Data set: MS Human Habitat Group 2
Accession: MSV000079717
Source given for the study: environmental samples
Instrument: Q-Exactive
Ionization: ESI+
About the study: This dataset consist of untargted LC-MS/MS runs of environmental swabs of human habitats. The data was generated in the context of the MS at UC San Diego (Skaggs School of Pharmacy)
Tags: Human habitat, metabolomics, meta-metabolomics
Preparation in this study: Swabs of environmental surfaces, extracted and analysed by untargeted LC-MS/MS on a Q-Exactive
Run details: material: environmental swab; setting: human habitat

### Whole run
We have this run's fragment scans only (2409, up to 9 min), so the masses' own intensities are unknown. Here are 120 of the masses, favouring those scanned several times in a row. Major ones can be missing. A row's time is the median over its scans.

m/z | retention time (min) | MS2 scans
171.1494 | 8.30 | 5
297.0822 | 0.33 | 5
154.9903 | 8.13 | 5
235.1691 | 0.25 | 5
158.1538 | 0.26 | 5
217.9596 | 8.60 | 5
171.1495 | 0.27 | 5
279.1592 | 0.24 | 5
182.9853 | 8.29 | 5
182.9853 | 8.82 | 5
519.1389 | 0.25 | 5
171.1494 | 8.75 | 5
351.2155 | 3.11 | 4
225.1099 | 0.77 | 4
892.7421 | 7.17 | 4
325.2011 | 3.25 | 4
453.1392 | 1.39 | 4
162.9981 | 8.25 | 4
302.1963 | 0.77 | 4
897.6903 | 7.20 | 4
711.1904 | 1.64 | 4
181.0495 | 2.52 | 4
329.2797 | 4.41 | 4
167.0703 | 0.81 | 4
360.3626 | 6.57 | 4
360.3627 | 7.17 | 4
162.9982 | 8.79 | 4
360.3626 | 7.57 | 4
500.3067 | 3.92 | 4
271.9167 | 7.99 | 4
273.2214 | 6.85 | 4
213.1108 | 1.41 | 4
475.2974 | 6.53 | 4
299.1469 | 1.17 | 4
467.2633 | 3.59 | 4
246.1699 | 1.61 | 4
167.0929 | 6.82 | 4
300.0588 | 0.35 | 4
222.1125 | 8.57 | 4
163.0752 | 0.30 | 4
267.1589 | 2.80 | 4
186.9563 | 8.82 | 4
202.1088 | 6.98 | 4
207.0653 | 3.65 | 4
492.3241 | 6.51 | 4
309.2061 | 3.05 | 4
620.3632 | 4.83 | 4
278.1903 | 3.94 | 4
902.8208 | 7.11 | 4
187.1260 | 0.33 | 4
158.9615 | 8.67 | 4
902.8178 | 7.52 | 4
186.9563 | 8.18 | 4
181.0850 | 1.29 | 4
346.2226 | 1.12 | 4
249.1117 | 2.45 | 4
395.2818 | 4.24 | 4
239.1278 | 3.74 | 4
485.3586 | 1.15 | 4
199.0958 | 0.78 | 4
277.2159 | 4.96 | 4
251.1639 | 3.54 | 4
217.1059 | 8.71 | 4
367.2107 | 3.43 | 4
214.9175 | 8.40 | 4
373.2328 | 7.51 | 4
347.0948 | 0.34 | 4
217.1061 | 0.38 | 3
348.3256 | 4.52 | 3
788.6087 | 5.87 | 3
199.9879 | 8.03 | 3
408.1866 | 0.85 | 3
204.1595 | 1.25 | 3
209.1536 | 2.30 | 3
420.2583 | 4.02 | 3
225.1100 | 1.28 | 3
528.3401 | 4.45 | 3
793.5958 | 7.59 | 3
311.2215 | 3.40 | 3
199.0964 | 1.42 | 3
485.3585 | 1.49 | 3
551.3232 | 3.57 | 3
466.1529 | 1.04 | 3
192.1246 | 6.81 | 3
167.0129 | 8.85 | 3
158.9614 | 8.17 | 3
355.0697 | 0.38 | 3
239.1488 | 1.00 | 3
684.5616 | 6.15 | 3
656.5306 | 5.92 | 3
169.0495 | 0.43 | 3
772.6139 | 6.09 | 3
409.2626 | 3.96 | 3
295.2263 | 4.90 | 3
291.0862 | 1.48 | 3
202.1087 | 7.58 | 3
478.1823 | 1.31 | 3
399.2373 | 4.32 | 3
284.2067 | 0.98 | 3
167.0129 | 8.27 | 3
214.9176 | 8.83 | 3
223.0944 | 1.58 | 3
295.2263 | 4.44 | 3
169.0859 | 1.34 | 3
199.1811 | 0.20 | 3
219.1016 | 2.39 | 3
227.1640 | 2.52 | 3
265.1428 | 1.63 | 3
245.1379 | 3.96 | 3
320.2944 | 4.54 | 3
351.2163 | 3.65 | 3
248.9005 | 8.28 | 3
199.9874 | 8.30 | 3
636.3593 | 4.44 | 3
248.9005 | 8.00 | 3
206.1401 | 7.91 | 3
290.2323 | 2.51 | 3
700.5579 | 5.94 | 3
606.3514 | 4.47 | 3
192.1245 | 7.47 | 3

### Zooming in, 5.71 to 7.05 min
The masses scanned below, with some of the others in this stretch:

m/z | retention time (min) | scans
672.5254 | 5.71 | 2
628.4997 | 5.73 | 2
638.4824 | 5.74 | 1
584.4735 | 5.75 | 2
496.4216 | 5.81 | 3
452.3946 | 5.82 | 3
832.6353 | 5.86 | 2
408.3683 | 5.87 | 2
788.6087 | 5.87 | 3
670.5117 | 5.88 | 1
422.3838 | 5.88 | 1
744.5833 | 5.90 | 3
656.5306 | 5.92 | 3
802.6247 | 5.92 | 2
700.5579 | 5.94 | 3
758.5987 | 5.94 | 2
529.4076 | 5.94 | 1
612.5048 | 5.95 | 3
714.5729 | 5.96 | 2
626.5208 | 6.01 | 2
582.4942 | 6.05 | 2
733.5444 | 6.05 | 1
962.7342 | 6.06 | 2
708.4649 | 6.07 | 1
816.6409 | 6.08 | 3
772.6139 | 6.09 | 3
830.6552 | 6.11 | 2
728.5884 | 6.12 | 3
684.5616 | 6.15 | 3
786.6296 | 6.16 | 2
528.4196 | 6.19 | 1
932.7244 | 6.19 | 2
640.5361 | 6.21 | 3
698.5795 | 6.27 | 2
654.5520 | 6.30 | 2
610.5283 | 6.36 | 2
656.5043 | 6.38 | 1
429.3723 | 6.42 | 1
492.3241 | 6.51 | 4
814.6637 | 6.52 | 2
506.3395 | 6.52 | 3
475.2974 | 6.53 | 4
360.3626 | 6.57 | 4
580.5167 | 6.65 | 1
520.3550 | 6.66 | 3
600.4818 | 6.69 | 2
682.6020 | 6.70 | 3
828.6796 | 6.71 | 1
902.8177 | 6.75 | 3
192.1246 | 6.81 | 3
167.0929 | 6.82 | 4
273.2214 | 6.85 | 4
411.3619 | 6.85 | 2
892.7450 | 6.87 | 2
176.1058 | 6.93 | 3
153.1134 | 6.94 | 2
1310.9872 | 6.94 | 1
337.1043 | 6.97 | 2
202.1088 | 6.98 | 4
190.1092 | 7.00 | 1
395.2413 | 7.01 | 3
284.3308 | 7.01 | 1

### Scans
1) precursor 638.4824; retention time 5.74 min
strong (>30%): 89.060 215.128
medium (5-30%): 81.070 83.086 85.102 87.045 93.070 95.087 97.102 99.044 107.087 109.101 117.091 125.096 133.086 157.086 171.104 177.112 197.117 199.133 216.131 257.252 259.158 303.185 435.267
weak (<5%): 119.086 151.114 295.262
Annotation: Best ion formula, uncertain: C33H68NO10+.
Peaks:
- 81.070 = C6H9+
- 83.086 = C6H11+
- 85.102 = C6H13+
- 87.045 = C4H7O2+
- 89.060 = C4H9O2+
- 93.070 = C7H9+
- 97.102 = C7H13+
- 99.044 = C5H7O2+
- 109.101 = C8H13+
- 117.091 = C6H13O2+
- 119.086 = C9H11+
- 125.096 = C8H13O+
- 133.086 = C6H13O3+
- 157.086 = C8H13O3+
- 177.112 = C8H17O4+
- 197.117 = C11H17O3+
- 199.133 = C11H19O3+
- 215.128 = C11H19O4+
- 259.158 = C16H21NO2+•
- 295.262 = C19H35O2+

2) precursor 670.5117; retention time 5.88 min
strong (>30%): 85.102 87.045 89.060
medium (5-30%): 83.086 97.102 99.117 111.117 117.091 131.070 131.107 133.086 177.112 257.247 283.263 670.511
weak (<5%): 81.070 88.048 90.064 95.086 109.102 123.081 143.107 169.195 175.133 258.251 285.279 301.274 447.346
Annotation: Ion C34H72NO11+, likely [M+NH4]+ of C34H68O11; structure open.
Structure candidates, most likely first:
- C=COCCOCCOCCOCCOCCOCCOCCOCCOCCOCCOCCCCCCCCCCCC as [M+NH4]+: 11%
- CCCCCCCCCCCCOCCOCCOCCOCCOCCOCCOCCOCCOCCOCCOCCN as [M+H]+: 6%
- not listed: 83%
Peaks:
- 81.070 = C6H9+
- 83.086 = C6H11+
- 85.102 = C6H13+
- 87.045 = C4H7O2+
- 89.060 = C4H9O2+
- 95.086 = C7H11+
- 97.102 = C7H13+
- 99.117 = C7H15+
- 111.117 = C8H15+
- 117.091 = C6H13O2+
- 131.070 = C6H11O3+
- 131.107 = C7H15O2+
- 133.086 = C6H13O3+
- 143.107 = C8H15O2+
- 177.112 = C8H17O4+
- 257.247 = C16H33O2+
- 283.263 = C18H35O2+
- 670.511 = precursor

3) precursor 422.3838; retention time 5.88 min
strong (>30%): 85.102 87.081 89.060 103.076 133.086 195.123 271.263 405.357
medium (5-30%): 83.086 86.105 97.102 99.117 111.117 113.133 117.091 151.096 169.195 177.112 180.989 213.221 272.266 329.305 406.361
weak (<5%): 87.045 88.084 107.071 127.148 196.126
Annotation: Ion C23H52NO5+, likely [M+NH4]+ of C23H48O5; structure open. Class: Organooxygen compounds.
Structure candidates for C23H48O5 [M+NH4]+, most likely first:
- CCCCCCCCCCCCOCCOCC(C)OCC(C)OCC(C)O (in silico): 17%
- not listed: 83%
Peaks:
- 83.086 = C6H11+
- 85.102 = C6H13+
- 87.045 = C4H7O2+
- 87.081 = C5H11O+
- 97.102 = C7H13+
- 99.117 = C7H15+
- 103.076 = C5H11O2+
- 107.071 = C4H11O3+
- 111.117 = C8H15+
- 113.133 = C8H17+
- 117.091 = C6H13O2+
- 151.096 = C6H15O4+
- 169.195 = C12H25+
- 195.123 = C8H19O5+
- 213.221 = C14H29O+
- 329.305 = C20H41O3+
- 405.357 = C23H49O5+ (loss of NH3)

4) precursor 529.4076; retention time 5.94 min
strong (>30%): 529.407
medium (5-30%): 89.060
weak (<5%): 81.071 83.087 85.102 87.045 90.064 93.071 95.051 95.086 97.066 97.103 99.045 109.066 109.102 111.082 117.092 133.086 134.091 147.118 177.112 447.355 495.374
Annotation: Ion C28H58NaO7+, likely [M+Na]+ of C28H58O7; structure open. Class: Organooxygen compounds. Another ion of the same compound would help confirm this.
Peaks:
- 85.102 = C6H13+
- 87.045 = C4H7O2+
- 95.086 = C7H11+
- 99.045 = C5H7O2+
- 109.102 = C8H13+
- 117.092 = C6H13O2+
- 529.407 = precursor

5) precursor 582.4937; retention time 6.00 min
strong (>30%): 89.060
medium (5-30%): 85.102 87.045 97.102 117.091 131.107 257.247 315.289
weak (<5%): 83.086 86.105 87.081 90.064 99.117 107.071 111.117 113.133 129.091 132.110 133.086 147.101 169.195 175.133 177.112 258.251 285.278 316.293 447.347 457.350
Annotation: Ion C31H68NO8+, likely [M+NH4]+ of C31H64O8; structure open. Class: Organooxygen compounds.
Peaks:
- 85.102 = C6H13+
- 87.045 = C4H7O2+
- 97.102 = C7H13+
- 117.091 = C6H13O2+
- 131.107 = C7H15O2+
- 257.247 = C16H33O2+
- 315.289 = C19H39O3+

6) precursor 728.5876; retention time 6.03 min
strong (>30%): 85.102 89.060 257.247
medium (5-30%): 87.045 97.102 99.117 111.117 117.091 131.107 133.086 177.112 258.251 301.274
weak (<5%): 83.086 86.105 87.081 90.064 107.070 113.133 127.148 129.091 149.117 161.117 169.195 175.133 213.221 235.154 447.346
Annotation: [M+NH4]+ of C38H78O11; a weak lead is CCCCCCCCCCCCOCC(C)OCC(C)OCC(C)OCC(C)OCC(C)OCC(C)OCCOCCOCCOCCO or something close to it. Class: Organooxygen compounds.
Peaks:
- 85.102 = C6H13+
- 87.045 = C4H7O2+
- 97.102 = C7H13+
- 99.117 = C7H15+
- 111.117 = C8H15+
- 117.091 = C6H13O2+
- 131.107 = C7H15O2+
- 175.133 = C9H19O3+
- 257.247 = C16H33O2+
- 301.274 = C18H37O3+

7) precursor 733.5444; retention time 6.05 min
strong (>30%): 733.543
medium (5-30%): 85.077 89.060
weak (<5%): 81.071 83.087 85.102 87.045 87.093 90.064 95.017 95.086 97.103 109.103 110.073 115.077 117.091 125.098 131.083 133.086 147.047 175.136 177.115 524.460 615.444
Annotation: Comes out with scan 6, and together they fit one molecule, C38H78O11, as [M+NH4]+ there and [M+Na]+ here. Without that clue: [M+Na]+ of C38H78O11; a weak lead is CCCCCCCCCCCCCCCCCCOCCOCCOCCOCCOCCOCCOCCOCCOCCOCCO or something close to it. Another ion of the same compound would help confirm this.
Peaks:
- 85.102 = C6H13+
- 87.045 = C4H7O2+
- 95.086 = C7H11+
- 117.091 = C6H13O2+
- 615.444 = C32H64NaO9+
- 733.543 = precursor

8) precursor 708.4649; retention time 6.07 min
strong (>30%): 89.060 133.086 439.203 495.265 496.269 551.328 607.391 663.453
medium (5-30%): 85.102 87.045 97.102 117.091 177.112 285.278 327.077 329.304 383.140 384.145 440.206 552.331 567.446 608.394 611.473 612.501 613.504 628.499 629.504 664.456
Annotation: Neutral losses: HPO3 to 628.499. Fragments with one fitting formula: 133.086 C6H13O3+, 117.091 C6H13O2+, 97.102 C7H13+, 89.060 C4H9O2+, 87.045 C4H7O2+, 85.102 C6H13+.

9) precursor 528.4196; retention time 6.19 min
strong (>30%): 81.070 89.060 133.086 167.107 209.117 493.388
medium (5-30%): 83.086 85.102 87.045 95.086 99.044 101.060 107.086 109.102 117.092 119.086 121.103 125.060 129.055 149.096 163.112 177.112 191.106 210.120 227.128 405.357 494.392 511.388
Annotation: Fragments with one fitting formula: 163.112 C11H15O+, 133.086 C6H13O3+, 129.055 C6H9O3+, 125.060 C7H9O2+, 119.086 C9H11+, 117.092 C6H13O2+, 109.102 C8H13+, 107.086 C8H11+, 101.060 C5H9O2+, 99.044 C5H7O2+, 95.086 C7H11+, 89.060 C4H9O2+, 87.045 C4H7O2+, 85.102 C6H13+, 83.086 C6H11+, 81.070 C6H9+.

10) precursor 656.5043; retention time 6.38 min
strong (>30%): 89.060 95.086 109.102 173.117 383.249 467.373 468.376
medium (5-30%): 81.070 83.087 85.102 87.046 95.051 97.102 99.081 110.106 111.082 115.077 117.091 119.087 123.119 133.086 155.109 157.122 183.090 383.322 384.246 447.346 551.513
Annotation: Fragments with one fitting formula: 157.122 C9H17O2+, 133.086 C6H13O3+, 117.091 C6H13O2+, 109.102 C8H13+, 99.081 C6H11O+, 97.102 C7H13+, 95.086 C7H11+, 89.060 C4H9O2+, 85.102 C6H13+, 81.070 C6H9+.

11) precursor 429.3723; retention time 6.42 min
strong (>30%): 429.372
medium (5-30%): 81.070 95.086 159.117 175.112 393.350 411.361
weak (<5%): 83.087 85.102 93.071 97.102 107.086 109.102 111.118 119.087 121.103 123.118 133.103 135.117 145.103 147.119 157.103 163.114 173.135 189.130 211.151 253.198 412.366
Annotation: Ion C29H49O2+, likely [M+H]+ of C29H48O2; structure open. Class: Steroids and steroid derivatives.
Structure candidates for C29H48O2 [M+H]+, most likely first:
- CCC(CCC(C)C1CCC2C3C(=O)C=C4CC(O)CCC4(C)C3CCC12C)C(C)C: 46%
- Stigmastane-3,6-dione, CCC(CCC(C)C1CCC2C3CC(=O)C4CC(=O)CCC4(C)C3CCC12C)C(C)C: 8%
- CCC(CCC(C)C1CCC2C3C(C=O)=C4CC(O)CCC4(C)C3CCC12C)C(C)C: 4%
- CCC(CCC(C)C1CCC2C3C(=O)C(=O)C4CCCCC4(C)C3CCC12C)C(C)C: 3%
- not listed: 39%
Peaks:
- 81.070 = C6H9+
- 95.086 = C7H11+
- 97.102 = C7H13+
- 107.086 = C8H11+
- 109.102 = C8H13+
- 135.117 = C10H15+
- 159.117 = C12H15+
- 175.112 = C12H15O+
- 393.350 = C29H45+ (loss of 2 H2O)
- 411.361 = C29H47O+ (loss of H2O)
- 429.372 = precursor

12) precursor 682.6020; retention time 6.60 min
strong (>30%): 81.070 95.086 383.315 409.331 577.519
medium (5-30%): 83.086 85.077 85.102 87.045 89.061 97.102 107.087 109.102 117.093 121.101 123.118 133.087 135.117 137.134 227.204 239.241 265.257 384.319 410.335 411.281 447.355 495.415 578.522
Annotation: Ion C41H80NO6+, likely [M+NH4]+ of C41H76O6; structure open. Class: Glycerolipids.
Peaks:
- 81.070 = C6H9+
- 83.086 = C6H11+
- 85.102 = C6H13+
- 95.086 = C7H11+
- 97.102 = C7H13+
- 109.102 = C8H13+
- 121.101 = C9H13+
- 135.117 = C10H15+
- 383.315 = C23H43O4+
- 409.331 = C25H45O4+
- 577.519 = C37H69O4+

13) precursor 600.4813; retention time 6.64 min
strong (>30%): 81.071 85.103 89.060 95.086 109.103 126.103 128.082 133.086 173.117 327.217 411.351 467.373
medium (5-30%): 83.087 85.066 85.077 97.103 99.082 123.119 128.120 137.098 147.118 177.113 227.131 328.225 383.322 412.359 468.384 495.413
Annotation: Best ion formula, uncertain: C34H66NO7+. This scan alone may not settle the call.

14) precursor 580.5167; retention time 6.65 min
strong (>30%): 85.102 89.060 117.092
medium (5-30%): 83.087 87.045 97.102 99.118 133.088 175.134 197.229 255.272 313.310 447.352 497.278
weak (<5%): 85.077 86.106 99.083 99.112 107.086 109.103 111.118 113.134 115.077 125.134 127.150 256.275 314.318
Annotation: Ion C32H70NO7+, likely [M+NH4]+ of C32H66O7; structure open. Class: Organooxygen compounds.
Structure candidates for C32H66O7 [M+NH4]+, most likely first:
- CCCCCCCCCCCCCCOCC(C)OCC(C)OCC(C)OCC(C)OCC(C)OCC(C)O (in silico): 19%
- not listed: 81%
Peaks:
- 85.102 = C6H13+
- 87.045 = C4H7O2+
- 97.102 = C7H13+
- 117.092 = C6H13O2+
- 125.134 = C9H17+
- 175.134 = C9H19O3+
- 313.310 = C20H41O2+

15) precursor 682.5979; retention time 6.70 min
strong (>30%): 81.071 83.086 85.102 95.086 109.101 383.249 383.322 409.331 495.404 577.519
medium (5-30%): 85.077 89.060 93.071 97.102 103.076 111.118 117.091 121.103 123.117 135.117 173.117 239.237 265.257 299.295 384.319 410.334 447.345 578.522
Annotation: Best ion formula, uncertain: C41H80NO6+. Class: Glycerolipids.
Peaks:
- 81.071 = C6H9+
- 83.086 = C6H11+
- 85.102 = C6H13+
- 93.071 = C7H9+
- 95.086 = C7H11+
- 97.102 = C7H13+
- 103.076 = C5H11O2+
- 109.101 = C8H13+
- 117.091 = C6H13O2+
- 123.117 = C9H15+
- 135.117 = C10H15+
- 173.117 = C9H17O3+
- 239.237 = C16H31O+
- 299.295 = C19H39O2+
- 409.331 = C25H45O4+
- 495.404 = C30H55O5+
- 577.519 = C37H69O4+

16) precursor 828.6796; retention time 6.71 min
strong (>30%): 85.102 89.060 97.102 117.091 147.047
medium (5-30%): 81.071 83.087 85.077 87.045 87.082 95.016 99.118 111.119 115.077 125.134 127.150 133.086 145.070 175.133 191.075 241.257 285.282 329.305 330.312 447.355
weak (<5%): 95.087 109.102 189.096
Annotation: Best ion formula, uncertain: C44H94NO12+. This scan alone may not settle the call.
Peaks:
- 81.071 = C6H9+
- 85.102 = C6H13+
- 87.045 = C4H7O2+
- 95.087 = C7H11+
- 97.102 = C7H13+
- 109.102 = C8H13+
- 117.091 = C6H13O2+
- 175.133 = C9H19O3+
- 329.305 = C20H41O3+

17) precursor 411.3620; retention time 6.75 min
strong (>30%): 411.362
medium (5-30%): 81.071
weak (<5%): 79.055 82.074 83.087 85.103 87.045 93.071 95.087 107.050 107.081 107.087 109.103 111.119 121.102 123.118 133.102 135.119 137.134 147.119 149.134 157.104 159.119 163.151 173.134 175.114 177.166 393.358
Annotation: Best ion formula, uncertain: C29H47O+. Another ion of the same compound would help confirm this.
Peaks:
- 81.071 = C6H9+
- 107.050 = C7H7O+
- 123.118 = C9H15+
- 411.362 = precursor

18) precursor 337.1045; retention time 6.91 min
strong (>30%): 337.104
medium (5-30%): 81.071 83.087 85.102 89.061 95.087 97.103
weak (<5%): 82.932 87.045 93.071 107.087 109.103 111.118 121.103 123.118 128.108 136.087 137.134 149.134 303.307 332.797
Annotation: Best ion formula, uncertain: C18H18NaO5+. This scan alone may not settle the call.

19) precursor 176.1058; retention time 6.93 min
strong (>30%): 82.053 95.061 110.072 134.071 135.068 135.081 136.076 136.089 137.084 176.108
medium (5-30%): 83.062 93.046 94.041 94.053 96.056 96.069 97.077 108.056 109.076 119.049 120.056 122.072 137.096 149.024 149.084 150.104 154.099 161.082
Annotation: Fragments with one fitting formula: 161.082 C8H9N4+, 137.096 C9H13O+, 136.076 C8H10NO+, 135.081 C9H11O+, 134.071 C7H8N3+, 120.056 C6H6N3+, 109.076 C6H9N2+.

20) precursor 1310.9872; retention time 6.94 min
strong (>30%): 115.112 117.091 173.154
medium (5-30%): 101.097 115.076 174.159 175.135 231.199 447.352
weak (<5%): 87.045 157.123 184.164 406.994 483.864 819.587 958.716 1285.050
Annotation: Fragments with one fitting formula: 173.154 C10H21O2+, 117.091 C6H13O2+, 115.112 C7H15O+.

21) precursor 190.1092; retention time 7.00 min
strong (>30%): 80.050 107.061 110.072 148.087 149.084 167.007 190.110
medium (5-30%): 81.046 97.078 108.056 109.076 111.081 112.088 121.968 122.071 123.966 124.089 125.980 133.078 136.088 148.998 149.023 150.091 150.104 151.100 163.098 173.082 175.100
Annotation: Best ion formula, uncertain: C9H12N5+. This scan alone may not settle the call.

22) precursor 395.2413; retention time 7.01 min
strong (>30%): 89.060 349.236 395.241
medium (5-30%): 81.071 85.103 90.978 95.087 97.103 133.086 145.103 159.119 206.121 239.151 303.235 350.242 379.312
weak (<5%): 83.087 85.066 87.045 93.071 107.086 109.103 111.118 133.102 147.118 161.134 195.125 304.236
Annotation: Best ion formula, uncertain: C20H36NaO6+. This scan alone may not settle the call.

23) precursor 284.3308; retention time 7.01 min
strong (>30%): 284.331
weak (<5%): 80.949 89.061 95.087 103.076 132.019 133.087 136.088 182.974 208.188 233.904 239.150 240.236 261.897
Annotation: Best ion formula, uncertain: C19H42N+. This spectrum alone may not be enough to confirm it.

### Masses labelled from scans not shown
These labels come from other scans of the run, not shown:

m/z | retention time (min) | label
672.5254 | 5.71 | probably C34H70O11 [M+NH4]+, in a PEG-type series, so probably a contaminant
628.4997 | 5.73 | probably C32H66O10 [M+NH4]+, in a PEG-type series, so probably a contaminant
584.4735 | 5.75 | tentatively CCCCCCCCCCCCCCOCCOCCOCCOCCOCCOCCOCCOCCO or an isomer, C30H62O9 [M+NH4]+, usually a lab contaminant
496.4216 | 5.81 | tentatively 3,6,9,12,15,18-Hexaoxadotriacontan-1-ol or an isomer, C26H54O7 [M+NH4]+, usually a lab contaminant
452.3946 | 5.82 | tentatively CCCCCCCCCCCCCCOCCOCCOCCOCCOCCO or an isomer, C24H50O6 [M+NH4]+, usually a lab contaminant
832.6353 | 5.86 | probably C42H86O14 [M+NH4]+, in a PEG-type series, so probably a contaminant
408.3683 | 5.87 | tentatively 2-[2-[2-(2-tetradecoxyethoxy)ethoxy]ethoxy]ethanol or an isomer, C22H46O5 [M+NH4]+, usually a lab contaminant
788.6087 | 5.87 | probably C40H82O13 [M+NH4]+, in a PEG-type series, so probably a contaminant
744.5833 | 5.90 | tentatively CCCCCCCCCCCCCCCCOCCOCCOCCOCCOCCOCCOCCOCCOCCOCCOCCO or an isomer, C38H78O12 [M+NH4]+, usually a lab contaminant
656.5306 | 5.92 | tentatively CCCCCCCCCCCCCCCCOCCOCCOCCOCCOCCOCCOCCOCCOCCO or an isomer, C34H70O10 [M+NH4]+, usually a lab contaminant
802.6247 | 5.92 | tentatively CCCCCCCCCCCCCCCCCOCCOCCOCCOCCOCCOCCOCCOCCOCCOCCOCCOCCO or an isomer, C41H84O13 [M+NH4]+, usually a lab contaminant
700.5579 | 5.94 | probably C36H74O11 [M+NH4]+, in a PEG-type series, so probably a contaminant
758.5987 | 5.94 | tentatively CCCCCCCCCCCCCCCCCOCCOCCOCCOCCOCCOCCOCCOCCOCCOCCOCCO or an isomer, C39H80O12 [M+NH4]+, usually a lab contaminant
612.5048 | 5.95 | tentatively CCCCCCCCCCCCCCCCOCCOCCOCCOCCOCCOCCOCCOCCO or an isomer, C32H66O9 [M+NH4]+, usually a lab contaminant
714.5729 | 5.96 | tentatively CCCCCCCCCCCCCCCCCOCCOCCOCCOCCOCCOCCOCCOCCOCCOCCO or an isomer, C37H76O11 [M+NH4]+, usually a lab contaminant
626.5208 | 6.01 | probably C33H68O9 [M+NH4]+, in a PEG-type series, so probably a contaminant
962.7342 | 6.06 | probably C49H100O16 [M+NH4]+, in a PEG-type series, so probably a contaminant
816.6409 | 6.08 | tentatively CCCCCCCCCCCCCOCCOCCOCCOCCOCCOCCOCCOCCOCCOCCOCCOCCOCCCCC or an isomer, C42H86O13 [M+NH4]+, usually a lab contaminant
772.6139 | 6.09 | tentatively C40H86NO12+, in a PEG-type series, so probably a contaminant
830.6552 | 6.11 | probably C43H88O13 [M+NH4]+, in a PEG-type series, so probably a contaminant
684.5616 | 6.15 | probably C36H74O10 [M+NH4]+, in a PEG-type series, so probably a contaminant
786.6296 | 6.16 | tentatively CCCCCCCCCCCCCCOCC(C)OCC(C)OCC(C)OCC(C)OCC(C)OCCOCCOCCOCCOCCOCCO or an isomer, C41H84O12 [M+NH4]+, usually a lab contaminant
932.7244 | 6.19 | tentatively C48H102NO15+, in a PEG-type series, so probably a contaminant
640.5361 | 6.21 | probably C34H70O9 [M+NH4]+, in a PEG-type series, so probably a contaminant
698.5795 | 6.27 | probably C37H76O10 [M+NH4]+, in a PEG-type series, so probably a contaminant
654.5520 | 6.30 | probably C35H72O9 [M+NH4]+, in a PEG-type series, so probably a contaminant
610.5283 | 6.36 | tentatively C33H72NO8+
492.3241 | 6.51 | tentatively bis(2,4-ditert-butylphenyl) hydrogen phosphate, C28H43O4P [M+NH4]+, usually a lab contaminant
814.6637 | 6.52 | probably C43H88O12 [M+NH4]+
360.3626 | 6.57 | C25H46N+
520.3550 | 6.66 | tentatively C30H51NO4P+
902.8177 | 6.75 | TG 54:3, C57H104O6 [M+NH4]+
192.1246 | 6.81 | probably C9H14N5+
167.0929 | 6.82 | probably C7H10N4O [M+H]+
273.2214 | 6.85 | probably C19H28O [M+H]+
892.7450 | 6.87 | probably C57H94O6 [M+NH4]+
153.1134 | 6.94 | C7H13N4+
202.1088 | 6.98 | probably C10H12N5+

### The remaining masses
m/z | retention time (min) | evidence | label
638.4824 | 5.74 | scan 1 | tentatively C33H68NO10+
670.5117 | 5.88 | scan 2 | probably C34H68O11 [M+NH4]+
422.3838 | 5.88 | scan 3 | probably C23H48O5 [M+NH4]+, in a PEG-type series, so probably a contaminant
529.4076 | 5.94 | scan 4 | probably C28H58O7 [M+Na]+
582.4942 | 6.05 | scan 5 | probably C31H64O8 [M+NH4]+, in a PEG-type series, so probably a contaminant
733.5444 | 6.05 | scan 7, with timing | tentatively CCCCCCCCCCCCCCCCCCOCCOCCOCCOCCOCCOCCOCCOCCOCCOCCO or an isomer, C38H78O11 [M+Na]+, usually a lab contaminant, though it may just be [M+Na]+ of the molecule that gives 728.5884 (C38H78O11), usually a lab contaminant
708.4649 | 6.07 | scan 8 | unassigned
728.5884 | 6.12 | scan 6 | tentatively CCCCCCCCCCCCOCC(C)OCC(C)OCC(C)OCC(C)OCC(C)OCC(C)OCCOCCOCCOCCO or an isomer, C38H78O11 [M+NH4]+, usually a lab contaminant
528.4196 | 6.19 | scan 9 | unassigned
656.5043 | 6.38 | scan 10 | unassigned
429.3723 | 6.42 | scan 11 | probably C29H48O2 [M+H]+
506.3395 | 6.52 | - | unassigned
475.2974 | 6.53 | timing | probably [M+H]+ of the molecule that gives 492.3241 (C28H43O4P), usually a lab contaminant
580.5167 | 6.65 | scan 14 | probably C32H66O7 [M+NH4]+, in a PEG-type series, so probably a contaminant
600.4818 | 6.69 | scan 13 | tentatively C34H66NO7+
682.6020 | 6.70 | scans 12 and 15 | probably C41H76O6 [M+NH4]+
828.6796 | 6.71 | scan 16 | tentatively C44H94NO12+
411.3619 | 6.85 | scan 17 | tentatively C29H47O+
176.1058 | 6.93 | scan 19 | unassigned
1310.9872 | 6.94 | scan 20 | unassigned
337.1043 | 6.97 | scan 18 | tentatively C18H18NaO5+
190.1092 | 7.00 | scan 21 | tentatively C9H12N5+
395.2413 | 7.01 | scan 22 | tentatively C20H36NaO6+
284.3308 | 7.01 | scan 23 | tentatively C19H42N+

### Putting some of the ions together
- At 6.51 min, 2 masses probably come from one molecule, tentatively bis(2,4-ditert-butylphenyl) hydrogen phosphate (C28H43O4P), usually a lab contaminant: 492.3241 [M+NH4]+ and 475.2974 [M+H]+.